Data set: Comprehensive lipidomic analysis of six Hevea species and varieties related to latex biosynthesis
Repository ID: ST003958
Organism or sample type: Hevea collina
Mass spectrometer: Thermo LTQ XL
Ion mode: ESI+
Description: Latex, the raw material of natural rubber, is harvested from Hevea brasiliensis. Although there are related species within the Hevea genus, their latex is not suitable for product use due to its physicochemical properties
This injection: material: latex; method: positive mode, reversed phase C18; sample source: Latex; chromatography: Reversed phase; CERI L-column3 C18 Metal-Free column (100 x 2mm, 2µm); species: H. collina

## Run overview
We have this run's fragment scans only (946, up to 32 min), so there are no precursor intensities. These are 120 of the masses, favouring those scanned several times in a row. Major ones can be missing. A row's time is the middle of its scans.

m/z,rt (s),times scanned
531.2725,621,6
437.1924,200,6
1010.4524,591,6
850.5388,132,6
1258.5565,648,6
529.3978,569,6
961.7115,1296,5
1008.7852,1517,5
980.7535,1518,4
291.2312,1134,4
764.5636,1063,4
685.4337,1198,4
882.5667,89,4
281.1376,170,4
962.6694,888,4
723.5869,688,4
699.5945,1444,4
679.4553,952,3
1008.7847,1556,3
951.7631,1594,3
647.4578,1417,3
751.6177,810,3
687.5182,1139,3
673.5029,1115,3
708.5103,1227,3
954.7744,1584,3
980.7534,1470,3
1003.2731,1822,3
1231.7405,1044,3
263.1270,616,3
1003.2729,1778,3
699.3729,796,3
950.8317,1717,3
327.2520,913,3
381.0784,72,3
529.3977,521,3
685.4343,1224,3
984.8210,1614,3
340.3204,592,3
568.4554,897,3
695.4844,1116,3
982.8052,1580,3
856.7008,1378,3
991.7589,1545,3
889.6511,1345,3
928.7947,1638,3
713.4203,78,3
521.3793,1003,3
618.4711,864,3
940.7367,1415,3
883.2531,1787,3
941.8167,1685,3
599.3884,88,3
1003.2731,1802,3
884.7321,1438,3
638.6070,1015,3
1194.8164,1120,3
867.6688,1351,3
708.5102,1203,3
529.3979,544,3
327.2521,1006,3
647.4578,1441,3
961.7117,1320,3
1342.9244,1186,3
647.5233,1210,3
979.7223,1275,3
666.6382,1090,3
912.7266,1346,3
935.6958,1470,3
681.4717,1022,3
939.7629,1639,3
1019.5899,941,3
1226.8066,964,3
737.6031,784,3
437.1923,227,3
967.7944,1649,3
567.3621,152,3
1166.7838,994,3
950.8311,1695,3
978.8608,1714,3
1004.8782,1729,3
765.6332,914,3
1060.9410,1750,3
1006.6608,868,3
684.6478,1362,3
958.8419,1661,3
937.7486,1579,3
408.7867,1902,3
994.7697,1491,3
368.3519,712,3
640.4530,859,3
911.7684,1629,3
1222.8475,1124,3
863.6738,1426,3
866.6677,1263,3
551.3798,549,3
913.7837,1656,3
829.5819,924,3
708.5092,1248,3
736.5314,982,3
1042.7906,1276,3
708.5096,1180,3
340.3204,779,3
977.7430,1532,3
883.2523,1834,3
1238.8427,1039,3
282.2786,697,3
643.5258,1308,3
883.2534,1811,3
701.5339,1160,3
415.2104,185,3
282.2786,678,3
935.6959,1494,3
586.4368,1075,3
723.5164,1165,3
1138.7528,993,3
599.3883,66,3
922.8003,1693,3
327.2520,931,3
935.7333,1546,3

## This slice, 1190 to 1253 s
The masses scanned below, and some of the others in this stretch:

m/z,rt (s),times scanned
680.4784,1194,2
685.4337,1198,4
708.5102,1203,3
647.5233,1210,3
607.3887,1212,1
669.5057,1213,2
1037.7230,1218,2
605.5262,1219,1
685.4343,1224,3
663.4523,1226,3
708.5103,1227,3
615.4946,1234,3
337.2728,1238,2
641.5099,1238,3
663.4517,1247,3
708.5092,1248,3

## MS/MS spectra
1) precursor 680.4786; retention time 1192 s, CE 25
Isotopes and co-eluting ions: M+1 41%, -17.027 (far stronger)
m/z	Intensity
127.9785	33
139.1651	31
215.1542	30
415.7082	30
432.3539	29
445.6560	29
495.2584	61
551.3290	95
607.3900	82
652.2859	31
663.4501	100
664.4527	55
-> [M+NH4]+ of C42H63O4P, probably Tris(2,4-di-tert-butylphenyl)phosphate, CC(C)(C)c1ccc(OP(=O)(Oc2ccc(C(C)(C)C)cc2C(C)(C)C)Oc2ccc(C(C)(C)C)cc2C(C)(C)C)c(C(C)(C)C)c1.

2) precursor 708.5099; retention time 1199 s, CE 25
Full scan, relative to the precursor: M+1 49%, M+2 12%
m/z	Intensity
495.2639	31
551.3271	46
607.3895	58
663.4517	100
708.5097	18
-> Tentative formulas, best first: C44H71NO4P+ 0.37. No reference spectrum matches.

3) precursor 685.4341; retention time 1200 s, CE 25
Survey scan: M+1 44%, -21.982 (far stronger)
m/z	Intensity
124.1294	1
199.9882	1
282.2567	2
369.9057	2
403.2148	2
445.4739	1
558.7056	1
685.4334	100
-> Elutes with scan 1, and the two masses fit one molecule, C42H63O4P, as [M+NH4]+ there and [M+Na]+ here. So this ion is probably C42H63NaO4P+.

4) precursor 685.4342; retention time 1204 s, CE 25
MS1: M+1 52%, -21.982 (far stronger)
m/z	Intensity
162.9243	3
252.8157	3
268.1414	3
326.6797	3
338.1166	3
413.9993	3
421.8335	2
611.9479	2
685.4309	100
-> This mass peaks at the same time as that of scan 1, and together they fit one molecule, C42H63O4P, as [M+NH4]+ there and [M+Na]+ here. That would make the ion C42H63NaO4P+.

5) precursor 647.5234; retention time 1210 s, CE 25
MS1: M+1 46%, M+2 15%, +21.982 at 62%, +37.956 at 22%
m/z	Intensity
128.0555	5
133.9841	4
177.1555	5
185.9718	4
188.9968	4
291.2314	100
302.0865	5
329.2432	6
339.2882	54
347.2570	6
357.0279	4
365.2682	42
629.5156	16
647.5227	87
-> Ion formula probably C40H71O6+.
Peaks:
  m/z 647.5227 C40H71O6+ precursor
  m/z 347.2570 C22H35O3+
  m/z 339.2882 C21H39O3+
  m/z 291.2314 C19H31O2+

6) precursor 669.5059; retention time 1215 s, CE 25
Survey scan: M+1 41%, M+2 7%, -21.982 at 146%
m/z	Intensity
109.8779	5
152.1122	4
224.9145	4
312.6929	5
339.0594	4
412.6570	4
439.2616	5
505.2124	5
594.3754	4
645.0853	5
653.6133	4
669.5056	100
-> Ion formula probably C40H70NaO6+. Another ion of the same compound would help confirm this.

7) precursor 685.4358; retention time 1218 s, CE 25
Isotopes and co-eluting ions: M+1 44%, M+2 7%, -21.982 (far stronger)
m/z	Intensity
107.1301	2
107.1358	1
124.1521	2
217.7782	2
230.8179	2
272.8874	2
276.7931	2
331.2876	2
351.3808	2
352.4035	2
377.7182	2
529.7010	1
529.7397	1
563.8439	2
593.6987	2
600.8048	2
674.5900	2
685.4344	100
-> Ion formula probably C42H63NaO4P+. Another ion of the same compound would help confirm this.

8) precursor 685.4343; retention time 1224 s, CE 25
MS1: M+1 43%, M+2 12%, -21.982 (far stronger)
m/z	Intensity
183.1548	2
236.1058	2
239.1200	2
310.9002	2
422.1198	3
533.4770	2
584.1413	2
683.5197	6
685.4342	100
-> Composition C42H63NaO4P+; not identified further. Another ion of the same compound would help confirm this.

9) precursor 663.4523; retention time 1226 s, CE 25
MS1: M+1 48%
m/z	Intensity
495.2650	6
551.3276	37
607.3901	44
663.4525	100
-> [M+H]+ of C42H63O4P, probably Tris(2,4-di-tert-butylphenyl)phosphate, CC(C)(C)c1ccc(OP(=O)(Oc2ccc(C(C)(C)C)cc2C(C)(C)C)Oc2ccc(C(C)(C)C)cc2C(C)(C)C)c(C(C)(C)C)c1.

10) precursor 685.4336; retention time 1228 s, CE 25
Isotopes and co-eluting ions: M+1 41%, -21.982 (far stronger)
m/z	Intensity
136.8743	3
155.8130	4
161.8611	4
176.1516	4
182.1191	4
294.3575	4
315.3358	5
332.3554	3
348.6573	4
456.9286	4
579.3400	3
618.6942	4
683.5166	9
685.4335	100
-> Composition C42H63NaO4P+; not identified further. Another ion of the same compound would help confirm this.

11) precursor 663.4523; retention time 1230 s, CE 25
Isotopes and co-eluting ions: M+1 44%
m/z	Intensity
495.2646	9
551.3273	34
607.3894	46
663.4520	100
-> [M+H]+ of C42H63O4P, probably Tris(2,4-di-tert-butylphenyl)phosphate, CC(C)(C)c1ccc(OP(=O)(Oc2ccc(C(C)(C)C)cc2C(C)(C)C)Oc2ccc(C(C)(C)C)cc2C(C)(C)C)c(C(C)(C)C)c1. Class: Organic phosphoric acids and derivatives.
Peaks:
  m/z 663.4520 C42H64O4P+ precursor
  m/z 607.3894 C38H56O4P+ (C4H8 lost)
  m/z 551.3273 C34H48O4P+
  m/z 495.2646 C30H40O4P+
Structure candidates for C42H63O4P [M+H]+, most likely first:
  Tris(2,4-di-tert-butylphenyl)phosphate, CC(C)(C)c1ccc(OP(=O)(Oc2ccc(C(C)(C)C)cc2C(C)(C)C)Oc2ccc(C(C)(C)C)cc2C(C)(C)C)c(C(C)(C)C)c1, p=0.77
  not listed, p=0.23

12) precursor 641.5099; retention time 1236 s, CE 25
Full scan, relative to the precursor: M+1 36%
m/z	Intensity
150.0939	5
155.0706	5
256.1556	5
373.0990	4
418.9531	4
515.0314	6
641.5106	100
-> Ion formula probably C39H70NaO5+. A better scan would help confirm this.

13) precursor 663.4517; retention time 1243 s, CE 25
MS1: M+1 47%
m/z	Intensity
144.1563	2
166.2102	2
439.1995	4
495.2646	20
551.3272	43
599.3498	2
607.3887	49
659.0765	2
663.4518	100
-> [M+H]+ of C42H63O4P, probably Tris(2,4-di-tert-butylphenyl)phosphate, CC(C)(C)c1ccc(OP(=O)(Oc2ccc(C(C)(C)C)cc2C(C)(C)C)Oc2ccc(C(C)(C)C)cc2C(C)(C)C)c(C(C)(C)C)c1. Class: Organic phosphoric acids and derivatives.
Peaks:
  m/z 663.4518 C42H64O4P+ precursor
  m/z 607.3887 C38H56O4P+ (C4H8 lost)
  m/z 551.3272 C34H48O4P+
  m/z 495.2646 C30H40O4P+
Structure candidates for C42H63O4P [M+H]+, most likely first:
  Tris(2,4-di-tert-butylphenyl)phosphate, CC(C)(C)c1ccc(OP(=O)(Oc2ccc(C(C)(C)C)cc2C(C)(C)C)Oc2ccc(C(C)(C)C)cc2C(C)(C)C)c(C(C)(C)C)c1, p=0.76
  not listed, p=0.24

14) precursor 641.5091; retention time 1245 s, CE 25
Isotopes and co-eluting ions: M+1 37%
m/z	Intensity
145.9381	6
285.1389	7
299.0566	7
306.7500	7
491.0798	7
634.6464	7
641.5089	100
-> Ion formula probably C39H70NaO5+. A better scan would help confirm this.

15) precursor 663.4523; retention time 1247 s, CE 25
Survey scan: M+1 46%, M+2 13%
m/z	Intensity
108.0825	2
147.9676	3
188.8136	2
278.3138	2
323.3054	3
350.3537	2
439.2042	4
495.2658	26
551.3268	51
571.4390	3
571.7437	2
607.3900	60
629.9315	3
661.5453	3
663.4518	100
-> [M+H]+ of C42H63O4P, probably Tris(2,4-di-tert-butylphenyl)phosphate, CC(C)(C)c1ccc(OP(=O)(Oc2ccc(C(C)(C)C)cc2C(C)(C)C)Oc2ccc(C(C)(C)C)cc2C(C)(C)C)c(C(C)(C)C)c1.

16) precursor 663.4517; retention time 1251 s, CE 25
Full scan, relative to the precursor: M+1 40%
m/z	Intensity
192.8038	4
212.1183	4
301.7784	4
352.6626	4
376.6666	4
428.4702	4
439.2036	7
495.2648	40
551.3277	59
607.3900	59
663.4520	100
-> Composition C42H64O4P+; not identified further.

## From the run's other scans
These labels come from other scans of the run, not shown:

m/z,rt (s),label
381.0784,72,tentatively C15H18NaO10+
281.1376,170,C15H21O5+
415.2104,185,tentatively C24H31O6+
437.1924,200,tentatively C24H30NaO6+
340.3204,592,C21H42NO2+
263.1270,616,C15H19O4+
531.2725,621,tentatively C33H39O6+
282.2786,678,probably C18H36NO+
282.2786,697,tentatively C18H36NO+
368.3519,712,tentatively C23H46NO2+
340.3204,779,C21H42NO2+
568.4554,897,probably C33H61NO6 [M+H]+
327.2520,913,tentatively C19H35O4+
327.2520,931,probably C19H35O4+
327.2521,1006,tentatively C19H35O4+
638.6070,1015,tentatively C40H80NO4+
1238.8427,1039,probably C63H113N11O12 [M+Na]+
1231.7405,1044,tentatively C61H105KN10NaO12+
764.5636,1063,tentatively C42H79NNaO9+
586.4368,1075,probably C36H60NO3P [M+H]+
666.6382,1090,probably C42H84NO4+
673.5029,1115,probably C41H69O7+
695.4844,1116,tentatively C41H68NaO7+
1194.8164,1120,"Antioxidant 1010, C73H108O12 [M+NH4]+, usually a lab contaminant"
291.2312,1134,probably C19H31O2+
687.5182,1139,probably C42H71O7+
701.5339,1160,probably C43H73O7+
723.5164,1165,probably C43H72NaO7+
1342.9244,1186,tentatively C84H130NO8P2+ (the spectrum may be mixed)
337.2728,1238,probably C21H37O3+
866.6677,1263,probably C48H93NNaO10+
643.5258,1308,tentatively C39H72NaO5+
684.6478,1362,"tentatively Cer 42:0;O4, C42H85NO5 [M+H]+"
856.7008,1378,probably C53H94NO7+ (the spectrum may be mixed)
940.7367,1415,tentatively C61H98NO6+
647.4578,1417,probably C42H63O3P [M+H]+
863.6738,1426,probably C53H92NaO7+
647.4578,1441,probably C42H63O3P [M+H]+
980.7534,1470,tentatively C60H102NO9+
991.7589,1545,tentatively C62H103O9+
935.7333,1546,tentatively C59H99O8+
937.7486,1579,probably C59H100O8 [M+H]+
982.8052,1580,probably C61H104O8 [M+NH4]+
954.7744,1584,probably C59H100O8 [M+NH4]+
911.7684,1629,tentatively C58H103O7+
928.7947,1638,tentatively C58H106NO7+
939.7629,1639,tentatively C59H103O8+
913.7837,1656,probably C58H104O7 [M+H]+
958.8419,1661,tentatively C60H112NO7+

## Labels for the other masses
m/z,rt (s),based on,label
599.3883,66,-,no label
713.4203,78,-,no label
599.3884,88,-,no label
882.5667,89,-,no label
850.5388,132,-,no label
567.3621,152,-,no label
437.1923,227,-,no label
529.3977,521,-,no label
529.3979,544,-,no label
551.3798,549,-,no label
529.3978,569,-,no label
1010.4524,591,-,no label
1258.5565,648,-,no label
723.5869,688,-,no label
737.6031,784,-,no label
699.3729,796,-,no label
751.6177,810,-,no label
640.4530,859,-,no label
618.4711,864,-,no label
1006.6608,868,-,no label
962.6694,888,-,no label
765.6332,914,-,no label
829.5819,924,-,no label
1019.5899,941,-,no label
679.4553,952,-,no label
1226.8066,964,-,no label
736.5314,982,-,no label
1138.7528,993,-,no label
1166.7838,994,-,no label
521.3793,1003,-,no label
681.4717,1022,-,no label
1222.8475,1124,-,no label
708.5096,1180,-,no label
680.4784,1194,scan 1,"likely Tris(2,4-di-tert-butylphenyl)phosphate, C42H63O4P [M+NH4]+, usually a lab contaminant"
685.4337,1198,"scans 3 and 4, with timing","probably [M+Na]+ of the molecule that gives 680.4784 (likely Tris(2,4-di-tert-butylphenyl)phosphate), usually a lab contaminant"
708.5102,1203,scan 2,no label
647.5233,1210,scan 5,tentatively C40H71O6+
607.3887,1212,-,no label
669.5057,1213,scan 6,tentatively C40H70NaO6+
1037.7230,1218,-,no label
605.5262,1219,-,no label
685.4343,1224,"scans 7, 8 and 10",tentatively C42H63NaO4P+
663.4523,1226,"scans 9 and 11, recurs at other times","likely Tris(2,4-di-tert-butylphenyl)phosphate, C42H63O4P [M+H]+, usually a lab contaminant (perhaps background, or a peak's tail)"
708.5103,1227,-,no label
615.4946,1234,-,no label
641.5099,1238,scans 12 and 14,tentatively C39H70NaO5+
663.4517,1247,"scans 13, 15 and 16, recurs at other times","likely Tris(2,4-di-tert-butylphenyl)phosphate, C42H63O4P [M+H]+, usually a lab contaminant (perhaps background, or a peak's tail)"
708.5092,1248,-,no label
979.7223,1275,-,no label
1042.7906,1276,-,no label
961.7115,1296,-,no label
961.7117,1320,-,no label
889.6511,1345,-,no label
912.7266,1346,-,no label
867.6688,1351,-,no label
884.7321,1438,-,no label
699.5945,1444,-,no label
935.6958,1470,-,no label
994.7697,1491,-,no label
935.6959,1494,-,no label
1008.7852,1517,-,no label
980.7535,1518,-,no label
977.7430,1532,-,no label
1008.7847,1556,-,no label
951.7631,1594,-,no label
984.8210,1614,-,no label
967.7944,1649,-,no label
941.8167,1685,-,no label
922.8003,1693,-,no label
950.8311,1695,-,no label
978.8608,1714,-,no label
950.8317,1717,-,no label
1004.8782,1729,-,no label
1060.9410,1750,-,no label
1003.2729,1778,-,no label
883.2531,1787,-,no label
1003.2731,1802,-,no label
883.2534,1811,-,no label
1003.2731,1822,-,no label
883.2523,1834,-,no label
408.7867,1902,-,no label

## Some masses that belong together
- At 1194 s, 2 masses probably come from one molecule, likely Tris(2,4-di-tert-butylphenyl)phosphate (C42H63O4P), usually a lab contaminant: 680.4784 [M+NH4]+ and 685.4337 [M+Na]+.